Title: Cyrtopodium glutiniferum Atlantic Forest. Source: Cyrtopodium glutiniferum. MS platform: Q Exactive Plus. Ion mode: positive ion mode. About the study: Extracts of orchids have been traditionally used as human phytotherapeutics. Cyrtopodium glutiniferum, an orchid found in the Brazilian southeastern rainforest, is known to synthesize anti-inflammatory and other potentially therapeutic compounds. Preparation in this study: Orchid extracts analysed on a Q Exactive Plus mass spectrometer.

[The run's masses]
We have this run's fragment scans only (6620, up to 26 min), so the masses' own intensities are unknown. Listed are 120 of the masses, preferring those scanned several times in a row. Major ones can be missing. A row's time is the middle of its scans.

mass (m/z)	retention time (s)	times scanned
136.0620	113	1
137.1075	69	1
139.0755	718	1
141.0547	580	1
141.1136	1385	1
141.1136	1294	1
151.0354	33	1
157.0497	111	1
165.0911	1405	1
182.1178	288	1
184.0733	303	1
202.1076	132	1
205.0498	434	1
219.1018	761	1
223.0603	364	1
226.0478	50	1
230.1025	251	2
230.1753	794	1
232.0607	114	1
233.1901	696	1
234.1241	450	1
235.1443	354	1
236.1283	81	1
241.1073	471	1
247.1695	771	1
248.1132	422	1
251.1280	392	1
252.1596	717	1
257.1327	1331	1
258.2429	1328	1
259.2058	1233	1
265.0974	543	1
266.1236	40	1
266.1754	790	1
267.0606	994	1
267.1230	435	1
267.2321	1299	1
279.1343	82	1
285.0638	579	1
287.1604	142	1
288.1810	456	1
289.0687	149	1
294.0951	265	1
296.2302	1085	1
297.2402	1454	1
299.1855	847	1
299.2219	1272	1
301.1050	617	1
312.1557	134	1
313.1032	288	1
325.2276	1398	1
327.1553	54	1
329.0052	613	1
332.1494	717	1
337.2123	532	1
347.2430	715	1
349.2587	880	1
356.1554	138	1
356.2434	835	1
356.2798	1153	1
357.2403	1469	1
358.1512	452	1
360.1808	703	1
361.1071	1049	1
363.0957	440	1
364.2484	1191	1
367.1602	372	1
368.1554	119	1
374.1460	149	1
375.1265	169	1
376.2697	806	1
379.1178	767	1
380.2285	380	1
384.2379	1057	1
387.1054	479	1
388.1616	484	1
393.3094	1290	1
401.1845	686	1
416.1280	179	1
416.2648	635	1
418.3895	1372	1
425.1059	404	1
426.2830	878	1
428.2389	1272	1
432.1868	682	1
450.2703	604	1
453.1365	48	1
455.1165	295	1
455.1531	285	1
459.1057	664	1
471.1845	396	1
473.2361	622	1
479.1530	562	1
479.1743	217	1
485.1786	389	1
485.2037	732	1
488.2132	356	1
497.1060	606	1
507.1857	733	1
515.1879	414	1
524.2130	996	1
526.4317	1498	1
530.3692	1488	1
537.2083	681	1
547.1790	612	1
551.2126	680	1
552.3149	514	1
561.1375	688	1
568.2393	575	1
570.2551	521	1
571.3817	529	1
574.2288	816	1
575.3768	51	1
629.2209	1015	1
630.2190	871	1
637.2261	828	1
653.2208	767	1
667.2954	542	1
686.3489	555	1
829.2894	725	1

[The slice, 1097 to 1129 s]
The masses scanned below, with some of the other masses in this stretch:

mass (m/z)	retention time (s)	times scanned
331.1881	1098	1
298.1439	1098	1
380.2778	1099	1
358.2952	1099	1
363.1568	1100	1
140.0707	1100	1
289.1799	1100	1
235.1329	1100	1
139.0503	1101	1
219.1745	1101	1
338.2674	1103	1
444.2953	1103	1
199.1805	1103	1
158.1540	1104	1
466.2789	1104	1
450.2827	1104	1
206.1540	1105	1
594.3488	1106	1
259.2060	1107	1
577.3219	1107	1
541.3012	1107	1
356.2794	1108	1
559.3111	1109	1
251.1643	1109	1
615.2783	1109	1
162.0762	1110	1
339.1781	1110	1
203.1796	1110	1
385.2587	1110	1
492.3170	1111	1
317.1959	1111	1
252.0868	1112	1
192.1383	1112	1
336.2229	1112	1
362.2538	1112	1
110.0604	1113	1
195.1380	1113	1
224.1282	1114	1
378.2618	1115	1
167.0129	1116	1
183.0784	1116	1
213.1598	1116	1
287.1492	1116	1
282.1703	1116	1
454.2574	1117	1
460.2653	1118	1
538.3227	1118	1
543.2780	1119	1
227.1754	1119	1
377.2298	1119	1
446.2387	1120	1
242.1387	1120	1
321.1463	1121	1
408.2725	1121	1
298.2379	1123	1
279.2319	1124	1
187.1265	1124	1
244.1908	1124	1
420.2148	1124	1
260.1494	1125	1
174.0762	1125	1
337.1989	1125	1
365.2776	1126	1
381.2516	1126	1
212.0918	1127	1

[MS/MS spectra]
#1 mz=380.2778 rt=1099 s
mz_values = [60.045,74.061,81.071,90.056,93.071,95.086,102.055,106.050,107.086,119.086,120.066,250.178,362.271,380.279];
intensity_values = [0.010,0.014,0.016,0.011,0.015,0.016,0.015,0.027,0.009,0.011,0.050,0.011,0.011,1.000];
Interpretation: Tentatively the lipid NAE 18:1;O2 (C20H39NO4, [M+Na]+). This ion alone may not settle the call. Estimated probability 0.52.
Assigned peaks:
  380.279: C20H39NNaO4+ (precursor)
  250.178: C13H25NNaO2+
  120.066: C4H10NO3+
  119.086: C9H11+
  107.086: C8H11+
  106.050: C3H8NO3+
  102.055: C4H8NO2+
  95.086: C7H11+
  93.071: C7H9+
  90.056: C3H8NO2+
  81.071: C6H9+
  74.061: C3H8NO+
  60.045: C2H6NO+

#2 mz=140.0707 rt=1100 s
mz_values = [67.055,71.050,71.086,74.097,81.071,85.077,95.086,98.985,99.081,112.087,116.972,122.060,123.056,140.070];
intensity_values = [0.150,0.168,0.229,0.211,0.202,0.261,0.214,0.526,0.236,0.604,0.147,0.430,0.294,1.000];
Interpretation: Composition C7H10NO2+; not identified further.

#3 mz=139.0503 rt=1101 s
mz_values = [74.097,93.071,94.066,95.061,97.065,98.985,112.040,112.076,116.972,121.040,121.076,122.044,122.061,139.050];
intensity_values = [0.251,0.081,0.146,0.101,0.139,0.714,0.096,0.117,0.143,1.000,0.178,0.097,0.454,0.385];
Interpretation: Tentative composition C6H7N2O2+. The call may need more than this one scan.

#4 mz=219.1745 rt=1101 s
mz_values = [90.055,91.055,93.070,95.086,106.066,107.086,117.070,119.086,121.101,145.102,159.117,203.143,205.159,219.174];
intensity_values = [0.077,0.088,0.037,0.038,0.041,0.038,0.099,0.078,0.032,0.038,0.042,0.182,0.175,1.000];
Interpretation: Composition C15H23O+; not identified further. Estimated probability 1.00.
Possible structures for C15H24O2 [M+H-H2O]+ (probability):
  3,5-Di-tert-butyl-4-hydroxybenzyl alcohol, CC(C)(C)c1cc(CO)cc(C(C)(C)C)c1O, p=0.07
  2,6-di-tert-butyl-4-methoxyphenol, COc1cc(C(C)(C)C)c(O)c(C(C)(C)C)c1, p=0.04
  something else, p=0.89
Assigned peaks:
  219.174: C15H23O+ (precursor)
  205.159: C14H21O+ (loss of CH2)
  203.143: C14H19O+ (loss of CH4)
  159.117: C12H15+ (loss of C3H8O)
  145.102: C11H13+ (loss of C4H10O)
  121.101: C9H13+ (loss of C6H10O)
  119.086: C9H11+
  117.070: C9H9+
  107.086: C8H11+
  95.086: C7H11+
  93.070: C7H9+
  91.055: C7H7+

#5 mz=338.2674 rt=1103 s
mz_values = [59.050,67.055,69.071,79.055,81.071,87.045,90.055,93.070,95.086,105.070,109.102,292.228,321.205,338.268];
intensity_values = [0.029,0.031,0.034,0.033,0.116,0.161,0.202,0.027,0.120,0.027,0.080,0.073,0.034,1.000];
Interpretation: Tentative composition C18H37NNaO3+. This ion alone may not settle the call. Estimated probability 0.83.
Assigned peaks:
  338.268: C18H37NNaO3+ (precursor)
  109.102: C8H13+
  105.070: C8H9+
  95.086: C7H11+
  93.070: C7H9+
  90.055: C3H8NO2+
  87.045: C4H7O2+
  81.071: C6H9+
  79.055: C6H7+
  69.071: C5H9+
  67.055: C5H7+
  59.050: C3H7O+

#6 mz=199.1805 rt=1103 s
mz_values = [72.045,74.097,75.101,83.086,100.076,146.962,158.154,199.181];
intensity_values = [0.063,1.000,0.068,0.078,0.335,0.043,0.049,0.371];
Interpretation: Ion C11H23N2O+, likely [M+H]+ of C11H22N2O; structure open. Estimated probability 0.97.
Possible structures for C11H22N2O [M+H]+ (probability):
  3-cyclohexyl-1,1-diethylurea, CCN(CC)C(=O)NC1CCCCC1, p=0.17
  3-(cyclopentylmethyl)-1,1-diethylurea, CCN(CC)C(=O)NCC1CCCC1, p=0.05
  something else, p=0.78
Assigned peaks:
  199.181: C11H23N2O+ (precursor)
  158.154: C9H20NO+ (loss of C2H3N)
  100.076: C5H10NO+ (loss of C6H13N)
  83.086: C6H11+
  74.097: C4H12N+
  72.045: C3H6NO+

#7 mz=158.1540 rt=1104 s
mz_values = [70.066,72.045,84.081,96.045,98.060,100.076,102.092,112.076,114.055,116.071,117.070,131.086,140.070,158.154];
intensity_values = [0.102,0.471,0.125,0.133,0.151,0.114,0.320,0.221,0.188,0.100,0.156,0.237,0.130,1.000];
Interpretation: Ion C9H20NO+, likely [M+H]+ of C9H19NO; structure open.

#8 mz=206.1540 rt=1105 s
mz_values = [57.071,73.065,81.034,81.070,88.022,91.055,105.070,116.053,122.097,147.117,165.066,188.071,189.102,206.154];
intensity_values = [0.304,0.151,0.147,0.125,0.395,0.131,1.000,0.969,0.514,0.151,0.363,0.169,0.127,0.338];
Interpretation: Ion C13H20NO+, likely [M+H]+ of C13H19NO; structure open. Estimated probability 0.98.
Assigned peaks:
  206.154: C13H20NO+ (precursor)
  147.117: C11H15+ (loss of C2H5NO)
  122.097: C8H12N+ (loss of C5H8O)
  105.070: C8H9+
  91.055: C7H7+
  81.070: C6H9+
  81.034: C5H5O+
  73.065: C4H9O+
  57.071: C4H9+

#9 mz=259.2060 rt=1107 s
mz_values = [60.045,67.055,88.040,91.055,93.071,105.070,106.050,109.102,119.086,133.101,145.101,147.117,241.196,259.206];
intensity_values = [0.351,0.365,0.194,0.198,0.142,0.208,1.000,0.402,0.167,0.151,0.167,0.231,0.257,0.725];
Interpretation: Composition C18H27O+; not identified further. Estimated probability 1.00.
Assigned peaks:
  259.206: C18H27O+ (precursor)
  241.196: C18H25+ (loss of H2O)
  147.117: C11H15+
  145.101: C11H13+
  133.101: C10H13+
  119.086: C9H11+
  109.102: C8H13+
  105.070: C8H9+
  93.071: C7H9+
  91.055: C7H7+
  67.055: C5H7+

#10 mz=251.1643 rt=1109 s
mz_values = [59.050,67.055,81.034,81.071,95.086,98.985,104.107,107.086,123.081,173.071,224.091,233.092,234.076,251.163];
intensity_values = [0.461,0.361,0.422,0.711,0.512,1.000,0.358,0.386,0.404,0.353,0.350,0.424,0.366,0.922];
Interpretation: Small ions: 123.081 C8H11O+, 107.086 C8H11+, 104.107 C5H14NO+, 95.086 C7H11+, 81.071 C6H9+, 81.034 C5H5O+, 67.055 C5H7+.

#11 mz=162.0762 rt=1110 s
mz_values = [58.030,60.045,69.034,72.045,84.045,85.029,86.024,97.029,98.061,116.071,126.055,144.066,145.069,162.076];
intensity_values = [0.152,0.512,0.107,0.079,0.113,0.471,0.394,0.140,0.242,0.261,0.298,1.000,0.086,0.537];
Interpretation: Tentatively Glucosamine, NC1C(O)OC(CO)C(O)C1O or a related isomer (C6H13NO5, [M+H-H2O]+). Estimated probability 0.63.
Possible structures for C6H13NO5 [M+H-H2O]+ (probability):
  Glucosamine, NC1C(O)OC(CO)C(O)C1O, p=0.33
  1-amino-3,4,5,6-tetrahydroxyhexan-2-one, NCC(=O)C(O)C(O)C(O)CO, p=0.15
  3-amino-3-deoxy-glucopyranose, NC1C(O)C(O)OC(CO)C1O, p=0.09
  2-amino-3,4,5,6-tetrahydroxyhexanal, NC(C=O)C(O)C(O)C(O)CO, p=0.06
  4-amino-2-(hydroxymethyl)oxane-2,3,5-triol, NC1C(O)COC(O)(CO)C1O, p=0.04
  something else, p=0.33
Assigned peaks:
  162.076: C6H12NO4+ (precursor)
  144.066: C6H10NO3+ (loss of H2O)
  126.055: C6H8NO2+ (loss of 2 H2O)
  116.071: C5H10NO2+ (loss of CH2O2)
  98.061: C5H8NO+ (loss of CH2O2 + H2O)
  97.029: C5H5O2+
  86.024: C3H4NO2+ (loss of C3H8O2)
  85.029: C4H5O2+ (loss of C2H7NO2)
  84.045: C4H6NO+ (loss of C2H6O3)
  72.045: C3H6NO+ (loss of C3H6O3)
  69.034: C4H5O+ (loss of C2H7NO3)
  60.045: C2H6NO+
  58.030: C2H4NO+

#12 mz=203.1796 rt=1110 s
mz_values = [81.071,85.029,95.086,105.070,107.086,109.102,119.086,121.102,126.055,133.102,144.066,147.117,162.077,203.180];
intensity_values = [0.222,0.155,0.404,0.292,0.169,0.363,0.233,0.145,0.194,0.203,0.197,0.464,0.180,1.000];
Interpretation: Composition C15H23+; not identified further. Estimated probability 1.00.
Assigned peaks:
  203.180: C15H23+ (precursor)
  147.117: C11H15+ (loss of C4H8)
  133.102: C10H13+ (loss of C5H10)
  121.102: C9H13+ (loss of C6H10)
  119.086: C9H11+ (loss of C6H12)
  109.102: C8H13+ (loss of C7H10)
  107.086: C8H11+ (loss of C7H12)
  105.070: C8H9+ (loss of C7H14)
  95.086: C7H11+
  81.071: C6H9+

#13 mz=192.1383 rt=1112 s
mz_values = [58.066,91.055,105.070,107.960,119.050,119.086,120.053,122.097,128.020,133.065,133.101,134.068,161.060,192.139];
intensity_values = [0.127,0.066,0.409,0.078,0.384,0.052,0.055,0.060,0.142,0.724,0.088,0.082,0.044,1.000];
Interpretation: Composition C12H18NO+; not identified further. Estimated probability 0.99.
Assigned peaks:
  192.139: C12H18NO+ (precursor)
  133.101: C10H13+ (loss of C2H5NO)
  133.065: C9H9O+ (loss of C3H9N)
  122.097: C8H12N+ (loss of C4H6O)
  119.086: C9H11+ (loss of C3H7NO)
  119.050: C8H7O+ (loss of C4H11N)
  105.070: C8H9+ (loss of C4H9NO)
  91.055: C7H7+
  58.066: C3H8N+

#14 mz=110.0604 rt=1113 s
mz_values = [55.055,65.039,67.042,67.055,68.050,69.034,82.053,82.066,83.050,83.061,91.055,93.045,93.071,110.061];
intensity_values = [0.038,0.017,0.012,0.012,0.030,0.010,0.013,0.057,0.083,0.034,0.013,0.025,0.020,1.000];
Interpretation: Composition C6H8NO+; not identified further. Estimated probability 0.95.
Assigned peaks:
  110.061: C6H8NO+ (precursor)
  83.050: C5H7O+ (loss of HCN)
  82.066: C5H8N+ (loss of CO)
  69.034: C4H5O+ (loss of C2H3N)
  68.050: C4H6N+ (loss of C2H2O)
  67.055: C5H7+ (loss of HNCO)
  65.039: C5H5+ (loss of CH3NO)
  55.055: C4H7+ (loss of C2HNO)

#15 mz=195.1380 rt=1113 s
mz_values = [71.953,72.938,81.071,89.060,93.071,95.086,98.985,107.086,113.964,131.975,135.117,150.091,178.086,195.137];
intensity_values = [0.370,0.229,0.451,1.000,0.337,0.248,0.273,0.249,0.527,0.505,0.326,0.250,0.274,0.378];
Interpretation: Ion C12H19O2+, likely [M+H]+ of C12H18O2; structure open. Estimated probability 0.82.
Assigned peaks:
  195.137: C12H19O2+ (precursor)
  135.117: C10H15+ (loss of C2H4O2)
  107.086: C8H11+ (loss of C4H8O2)
  95.086: C7H11+
  93.071: C7H9+
  81.071: C6H9+

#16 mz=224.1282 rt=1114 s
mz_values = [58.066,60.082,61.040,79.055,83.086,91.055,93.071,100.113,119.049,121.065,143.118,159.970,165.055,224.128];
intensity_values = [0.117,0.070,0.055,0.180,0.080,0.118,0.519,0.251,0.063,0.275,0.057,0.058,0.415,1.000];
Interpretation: Composition C12H18NO3+; not identified further. Estimated probability 1.00.
Possible structures for C12H18NO3 [M]+ (probability):
  tyrosine betaine, C[N+](C)(C)C(Cc1ccc(O)cc1)C(=O)O, p=0.10
  C[N+](C)(C)CC(OC(=O)O)c1ccccc1 (in silico), p=0.05
  something else, p=0.85
Assigned peaks:
  224.128: C12H18NO3+ (precursor)
  165.055: C9H9O3+ (loss of C3H9N)
  121.065: C8H9O+
  119.049: C8H7O+
  100.113: C6H14N+
  93.071: C7H9+
  91.055: C7H7+
  83.086: C6H11+
  79.055: C6H7+
  60.082: C3H10N+
  58.066: C3H8N+

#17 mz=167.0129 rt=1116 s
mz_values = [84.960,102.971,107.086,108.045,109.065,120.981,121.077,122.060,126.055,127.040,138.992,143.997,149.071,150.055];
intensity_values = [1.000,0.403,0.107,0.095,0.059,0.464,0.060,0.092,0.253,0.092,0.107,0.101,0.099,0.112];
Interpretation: Probably not a sample metabolite as such: calcium adduct ion, CaC5H7N2O2+. Estimated probability 0.65.

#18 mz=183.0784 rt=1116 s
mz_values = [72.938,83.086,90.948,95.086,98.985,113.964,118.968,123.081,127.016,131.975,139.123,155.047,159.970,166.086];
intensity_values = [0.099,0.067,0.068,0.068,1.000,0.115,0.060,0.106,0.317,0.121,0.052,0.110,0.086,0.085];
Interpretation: Tentatively Triethyl phosphate, CCOP(=O)(OCC)OCC or a related isomer (C6H15O4P, [M+H]+). Estimated probability 0.68.
Possible structures for C6H15O4P [M+H]+ (probability):
  Triethyl phosphate, CCOP(=O)(OCC)OCC, p=0.17
  something else, p=0.83
Assigned peaks:
  155.047: C4H12O4P+ (loss of C2H4)
  127.016: C2H8O4P+ (loss of C4H8)
  98.985: H4O4P+ (loss of C6H12)
  83.086: C6H11+

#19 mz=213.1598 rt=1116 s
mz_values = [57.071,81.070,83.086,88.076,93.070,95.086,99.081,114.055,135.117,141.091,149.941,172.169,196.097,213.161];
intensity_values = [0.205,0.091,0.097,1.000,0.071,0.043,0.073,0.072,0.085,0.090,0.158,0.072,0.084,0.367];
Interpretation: Tentative composition C11H21N2O2+. Estimated probability 0.68.
Assigned peaks:
  213.161: C11H21N2O2+ (precursor)
  141.091: C8H13O2+ (loss of C3H8N2)
  135.117: C10H15+ (loss of CH6N2O2)
  114.055: C5H8NO2+ (loss of C6H13N)
  99.081: C6H11O+
  95.086: C7H11+
  93.070: C7H9+
  88.076: C4H10NO+
  83.086: C6H11+
  81.070: C6H9+
  57.071: C4H9+

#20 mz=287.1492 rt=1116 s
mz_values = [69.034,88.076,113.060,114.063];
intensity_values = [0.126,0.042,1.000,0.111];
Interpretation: Tentatively C=C(C)C(=O)OCCOCCOCCOC(=O)C(=C)C (C14H22O6, [M+H]+). This scan alone may not settle the call. Estimated probability 0.63.
Possible structures for C14H22O6 [M+H]+ (probability):
  C=C(C)C(=O)OCCOCCOCCOC(=O)C(=C)C, p=0.63
  something else, p=0.37
Assigned peaks:
  113.060: C6H9O2+
  69.034: C4H5O+

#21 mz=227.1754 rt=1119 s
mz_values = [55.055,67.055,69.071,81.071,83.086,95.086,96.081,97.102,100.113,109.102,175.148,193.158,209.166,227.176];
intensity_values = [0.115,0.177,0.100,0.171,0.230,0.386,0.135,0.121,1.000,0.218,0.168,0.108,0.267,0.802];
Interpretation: Composition C12H23N2O2+; not identified further. This scan alone may not settle the call. Estimated probability 0.93.
Assigned peaks:
  227.176: C12H23N2O2+ (precursor)
  209.166: C12H21N2O+ (loss of H2O)
  109.102: C8H13+
  100.113: C6H14N+
  97.102: C7H13+
  96.081: C6H10N+
  95.086: C7H11+
  83.086: C6H11+
  81.071: C6H9+
  69.071: C5H9+
  67.055: C5H7+
  55.055: C4H7+

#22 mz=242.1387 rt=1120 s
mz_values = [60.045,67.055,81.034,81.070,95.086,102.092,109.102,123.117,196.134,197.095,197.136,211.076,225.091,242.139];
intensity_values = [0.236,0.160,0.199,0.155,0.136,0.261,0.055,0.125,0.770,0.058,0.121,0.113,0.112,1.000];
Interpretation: Composition C12H20NO4+; not identified further. Estimated probability 0.95.
Assigned peaks:
  242.139: C12H20NO4+ (precursor)
  196.134: C11H18NO2+ (loss of CH2O2)
  123.117: C9H15+
  109.102: C8H13+
  102.092: C5H12NO+
  95.086: C7H11+
  81.070: C6H9+
  81.034: C5H5O+
  67.055: C5H7+
  60.045: C2H6NO+

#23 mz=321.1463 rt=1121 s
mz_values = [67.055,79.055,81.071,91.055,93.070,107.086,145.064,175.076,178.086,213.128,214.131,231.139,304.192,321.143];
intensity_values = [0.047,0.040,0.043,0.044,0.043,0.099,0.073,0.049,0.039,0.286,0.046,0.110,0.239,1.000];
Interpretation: Small ions: 107.086 C8H11+, 93.070 C7H9+, 91.055 C7H7+, 81.071 C6H9+, 79.055 C6H7+, 67.055 C5H7+.

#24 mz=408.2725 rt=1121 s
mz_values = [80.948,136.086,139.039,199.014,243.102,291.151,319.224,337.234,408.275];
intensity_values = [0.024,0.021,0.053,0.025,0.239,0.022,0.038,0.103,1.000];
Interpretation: Tentative composition C21H39NNaO5+. This ion alone may not settle the call.

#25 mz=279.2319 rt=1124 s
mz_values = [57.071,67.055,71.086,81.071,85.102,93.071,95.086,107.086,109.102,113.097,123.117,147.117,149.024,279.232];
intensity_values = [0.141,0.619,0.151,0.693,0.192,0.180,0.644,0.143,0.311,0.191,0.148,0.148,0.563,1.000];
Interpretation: Tentatively the lipid FA 18:2;O (C18H32O3, [M+H-H2O]+). Estimated probability 0.54.
Assigned peaks:
  279.232: C18H31O2+ (precursor)
  147.117: C11H15+
  123.117: C9H15+
  113.097: C7H13O+
  109.102: C8H13+
  107.086: C8H11+
  95.086: C7H11+
  93.071: C7H9+
  85.102: C6H13+
  81.071: C6H9+
  71.086: C5H11+
  67.055: C5H7+
  57.071: C4H9+

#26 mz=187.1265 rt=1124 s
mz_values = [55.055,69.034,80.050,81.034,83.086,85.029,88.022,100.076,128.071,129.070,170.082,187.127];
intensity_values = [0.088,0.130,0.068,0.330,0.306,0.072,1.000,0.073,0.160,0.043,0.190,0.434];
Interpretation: Tentatively 3-cyclohexyl-1,1-dimethylthiourea, CN(C)C(=S)NC1CCCCC1 or a related isomer (C9H18N2S, [M+H]+). Estimated probability 0.51.
Possible structures for C9H18N2S [M+H]+ (probability):
  3-cyclohexyl-1,1-dimethylthiourea, CN(C)C(=S)NC1CCCCC1, p=0.34
  something else, p=0.66
Assigned peaks:
  187.127: C9H19N2S+ (precursor)
  88.022: C3H6NS+ (loss of C6H13N)
  83.086: C6H11+
  80.050: C5H6N+
  55.055: C4H7+

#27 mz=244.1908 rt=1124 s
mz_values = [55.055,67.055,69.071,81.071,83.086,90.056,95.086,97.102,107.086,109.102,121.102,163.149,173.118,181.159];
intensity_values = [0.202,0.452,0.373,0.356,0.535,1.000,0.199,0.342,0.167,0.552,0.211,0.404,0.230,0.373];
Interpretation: [M+H]+ of C13H25NO3; probably Ala-C10:0, CCCCCCCCCC(=O)NC(C)C(=O)O or a near isomer. Estimated probability 0.70. Class: Carboxylic acids and derivatives.
Possible structures for C13H25NO3 [M+H]+ (probability):
  Ala-C10:0, CCCCCCCCCC(=O)NC(C)C(=O)O, p=0.10
  something else, p=0.90
Assigned peaks:
  181.159: C12H21O+ (loss of CH5NO2)
  173.118: C9H17O3+ (loss of C4H9N)
  163.149: C12H19+
  121.102: C9H13+
  109.102: C8H13+
  107.086: C8H11+
  97.102: C7H13+
  95.086: C7H11+
  90.056: C3H8NO2+
  83.086: C6H11+
  81.071: C6H9+
  69.071: C5H9+
  67.055: C5H7+
  55.055: C4H7+

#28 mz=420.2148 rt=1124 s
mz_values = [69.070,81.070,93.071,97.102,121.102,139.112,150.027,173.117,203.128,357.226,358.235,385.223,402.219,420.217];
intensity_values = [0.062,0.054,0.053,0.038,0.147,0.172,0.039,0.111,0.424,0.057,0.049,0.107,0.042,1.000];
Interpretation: Small ions: 139.112 C9H15O+, 121.102 C9H13+, 97.102 C7H13+, 93.071 C7H9+, 81.070 C6H9+, 69.070 C5H9+.

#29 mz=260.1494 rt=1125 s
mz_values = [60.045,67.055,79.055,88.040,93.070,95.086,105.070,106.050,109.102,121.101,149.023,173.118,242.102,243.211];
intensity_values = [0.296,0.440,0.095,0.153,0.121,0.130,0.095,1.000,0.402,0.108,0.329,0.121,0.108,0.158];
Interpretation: Ion C12H22NO5+, likely [M+H]+ of C12H21NO5; structure open. Estimated probability 0.93.
Assigned peaks:
  173.118: C9H17O3+ (loss of C3H5NO2)
  121.101: C9H13+
  109.102: C8H13+
  106.050: C3H8NO3+
  105.070: C8H9+
  95.086: C7H11+
  93.070: C7H9+
  88.040: C3H6NO2+
  79.055: C6H7+
  67.055: C5H7+
  60.045: C2H6NO+

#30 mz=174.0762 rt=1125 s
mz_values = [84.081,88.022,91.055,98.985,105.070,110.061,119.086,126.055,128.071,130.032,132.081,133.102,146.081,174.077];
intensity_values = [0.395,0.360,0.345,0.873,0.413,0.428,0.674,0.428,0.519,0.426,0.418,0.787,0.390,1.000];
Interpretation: Tentative composition C7H12NO4+.

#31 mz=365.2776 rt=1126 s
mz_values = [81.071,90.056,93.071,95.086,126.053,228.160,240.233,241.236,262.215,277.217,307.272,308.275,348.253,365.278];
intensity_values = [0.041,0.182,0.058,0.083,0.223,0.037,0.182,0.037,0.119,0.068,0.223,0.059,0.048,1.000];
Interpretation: [M+Na]+ of C19H38N2O3; probably Lauramidopropyl betaine, CCCCCCCCCCCC(=O)NCCC[N+](C)(C)CC(=O)[O-] or a near isomer. Estimated probability 0.88.
Assigned peaks:
  365.278: C19H38N2NaO3+ (precursor)
  307.272: C17H36N2NaO+ (loss of C2H2O2)
  277.217: C18H29O2+
  262.215: C15H29NNaO+
  240.233: C15H30NO+
  228.160: C12H22NO3+
  126.053: C4H9NNaO2+
  95.086: C7H11+
  93.071: C7H9+
  90.056: C3H8NO2+
  81.071: C6H9+

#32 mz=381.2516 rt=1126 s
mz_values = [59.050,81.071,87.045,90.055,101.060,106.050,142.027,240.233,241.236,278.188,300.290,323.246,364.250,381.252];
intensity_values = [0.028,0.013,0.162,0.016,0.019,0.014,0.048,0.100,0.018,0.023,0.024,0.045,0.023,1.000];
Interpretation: Comes out with scan 31, and together they fit one molecule, C19H38N2O3, as [M+Na]+ there and [M+K]+ here. Going by this scan only: Neutral losses: C2H8NO4P to 240.233. Small ions: 106.050 C3H8NO3+, 101.060 C5H9O2+, 90.055 C3H8NO2+, 87.045 C4H7O2+, 81.071 C6H9+.

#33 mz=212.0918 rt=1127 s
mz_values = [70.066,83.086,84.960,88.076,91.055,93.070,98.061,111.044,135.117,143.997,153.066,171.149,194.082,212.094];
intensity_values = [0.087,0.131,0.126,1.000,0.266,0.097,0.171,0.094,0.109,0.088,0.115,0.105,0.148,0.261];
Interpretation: Composition C10H14NO4+; not identified further. Estimated probability 0.99.
Assigned peaks:
  212.094: C10H14NO4+ (precursor)
  194.082: C10H12NO3+ (loss of H2O)
  111.044: C6H7O2+
  98.061: C5H8NO+
  93.070: C7H9+
  91.055: C7H7+
  88.076: C4H10NO+
  83.086: C6H11+
  70.066: C4H8N+

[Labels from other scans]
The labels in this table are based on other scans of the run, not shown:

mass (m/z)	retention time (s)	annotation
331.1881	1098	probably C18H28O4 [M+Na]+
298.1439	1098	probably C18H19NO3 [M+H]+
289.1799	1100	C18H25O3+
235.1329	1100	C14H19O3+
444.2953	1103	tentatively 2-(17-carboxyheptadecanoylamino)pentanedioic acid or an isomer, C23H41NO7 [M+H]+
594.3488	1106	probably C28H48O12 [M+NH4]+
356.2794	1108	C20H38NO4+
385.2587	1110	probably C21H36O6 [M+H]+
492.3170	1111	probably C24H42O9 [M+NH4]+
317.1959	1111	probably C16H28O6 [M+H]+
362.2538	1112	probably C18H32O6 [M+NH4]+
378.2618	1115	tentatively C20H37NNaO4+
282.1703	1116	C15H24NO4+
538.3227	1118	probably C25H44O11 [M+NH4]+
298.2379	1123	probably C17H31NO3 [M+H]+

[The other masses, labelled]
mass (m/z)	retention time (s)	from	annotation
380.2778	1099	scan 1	tentatively NAE 18:1;O2, C20H39NO4 [M+Na]+
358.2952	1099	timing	probably [M+H]+ of the molecule that gives 380.2778 (tentatively NAE 18:1;O2)
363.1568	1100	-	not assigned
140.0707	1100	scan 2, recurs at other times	probably C7H10NO2+ (perhaps background, or a peak's tail)
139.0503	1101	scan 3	tentatively C6H7N2O2+
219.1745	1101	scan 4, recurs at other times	C15H23O+ (perhaps background, or a peak's tail)
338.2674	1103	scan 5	tentatively C18H37NNaO3+
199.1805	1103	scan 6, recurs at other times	probably C11H22N2O [M+H]+ (perhaps background, or a peak's tail)
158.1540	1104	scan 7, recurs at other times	probably C9H19NO [M+H]+ (perhaps background, or a peak's tail)
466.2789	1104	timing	probably [M+Na]+ of the molecule that gives 444.2953 (C23H41NO7)
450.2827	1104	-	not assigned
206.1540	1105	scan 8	probably C13H19NO [M+H]+
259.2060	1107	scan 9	C18H27O+
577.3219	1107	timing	probably [M+H]+ of the molecule that gives 594.3488 (C28H48O12)
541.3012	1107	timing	probably [M+H-2H2O]+ of the molecule that gives 594.3488 (C28H48O12)
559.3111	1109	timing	probably [M+H-H2O]+ of the molecule that gives 594.3488 (C28H48O12)
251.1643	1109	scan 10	not assigned
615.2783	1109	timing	probably [M+K]+ of the molecule that gives 594.3488 (C28H48O12)
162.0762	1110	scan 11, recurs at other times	tentatively Glucosamine or an isomer, C6H13NO5 [M+H-H2O]+ (perhaps background, or a peak's tail)
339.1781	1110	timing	probably [M+Na]+ of the molecule that gives 317.1959 (C16H28O6)
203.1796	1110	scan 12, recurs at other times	C15H23+ (perhaps background, or a peak's tail)
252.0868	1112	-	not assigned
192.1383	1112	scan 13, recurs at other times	C12H18NO+ (perhaps background, or a peak's tail)
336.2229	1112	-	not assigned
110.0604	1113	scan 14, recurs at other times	C6H8NO+ (perhaps background, or a peak's tail)
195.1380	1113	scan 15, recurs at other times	probably C12H18O2 [M+H]+ (perhaps background, or a peak's tail)
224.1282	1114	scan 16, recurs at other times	C12H18NO3+ (perhaps background, or a peak's tail)
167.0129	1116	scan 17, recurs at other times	probably a calcium adduct ion (perhaps background, or a peak's tail)
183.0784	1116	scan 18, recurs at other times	tentatively Triethyl phosphate or an isomer, C6H15O4P [M+H]+, usually a lab contaminant (perhaps background, or a peak's tail)
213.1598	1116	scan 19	tentatively C11H21N2O2+
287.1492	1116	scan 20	tentatively C=C(C)C(=O)OCCOCCOCCOC(=O)C(=C)C, C14H22O6 [M+H]+, usually a lab contaminant
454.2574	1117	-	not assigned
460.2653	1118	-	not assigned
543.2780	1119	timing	probably [M+Na]+ of the molecule that gives 538.3227 (C25H44O11)
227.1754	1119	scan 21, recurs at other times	probably C12H23N2O2+ (perhaps background, or a peak's tail)
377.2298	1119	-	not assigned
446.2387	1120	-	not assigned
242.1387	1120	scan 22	C12H20NO4+
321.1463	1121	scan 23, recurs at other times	not assigned (perhaps background, or a peak's tail)
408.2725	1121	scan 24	tentatively C21H39NNaO5+
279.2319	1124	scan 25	tentatively FA 18:2;O, C18H32O3 [M+H-H2O]+
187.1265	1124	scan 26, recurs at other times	tentatively 3-cyclohexyl-1,1-dimethylthiourea or an isomer, C9H18N2S [M+H]+ (perhaps background, or a peak's tail)
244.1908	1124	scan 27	likely Ala-C10:0 or an isomer, C13H25NO3 [M+H]+
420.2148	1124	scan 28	not assigned
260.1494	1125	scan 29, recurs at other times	probably C12H21NO5 [M+H]+ (perhaps background, or a peak's tail)
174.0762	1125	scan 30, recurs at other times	tentatively C7H12NO4+ (perhaps background, or a peak's tail)
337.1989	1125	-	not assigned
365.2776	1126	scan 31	likely Lauramidopropyl betaine or an isomer, C19H38N2O3 [M+Na]+, usually a lab contaminant
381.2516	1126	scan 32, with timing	probably [M+K]+ of the molecule that gives 365.2776 (likely Lauramidopropyl betaine or an isomer), usually a lab contaminant
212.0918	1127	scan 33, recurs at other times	C10H14NO4+ (perhaps background, or a peak's tail)

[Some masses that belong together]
- At 1099 s, 2 masses probably come from one molecule, tentatively NAE 18:1;O2 (C20H39NO4): 380.2778 [M+Na]+ and 358.2952 [M+H]+.
- At 1103 s, 2 masses probably come from one molecule, tentatively 2-(17-carboxyheptadecanoylamino)pentanedioic acid or an isomer (C23H41NO7): 444.2953 [M+H]+ and 466.2789 [M+Na]+.
- At 1106 s, 5 masses probably come from one molecule, C28H48O12: 594.3488 [M+NH4]+, 577.3219 [M+H]+, 615.2783 [M+K]+, 559.3111 [M+H-H2O]+ and 541.3012 [M+H-2H2O]+.
- At 1111 s, 2 masses probably come from one molecule, C16H28O6: 317.1959 [M+H]+ and 339.1781 [M+Na]+.
- At 1118 s, 2 masses probably come from one molecule, C25H44O11: 538.3227 [M+NH4]+ and 543.2780 [M+Na]+.
- At 1126 s, 2 masses probably come from one molecule, likely Lauramidopropyl betaine or an isomer (C19H38N2O3), usually a lab contaminant: 365.2776 [M+Na]+ and 381.2516 [M+K]+.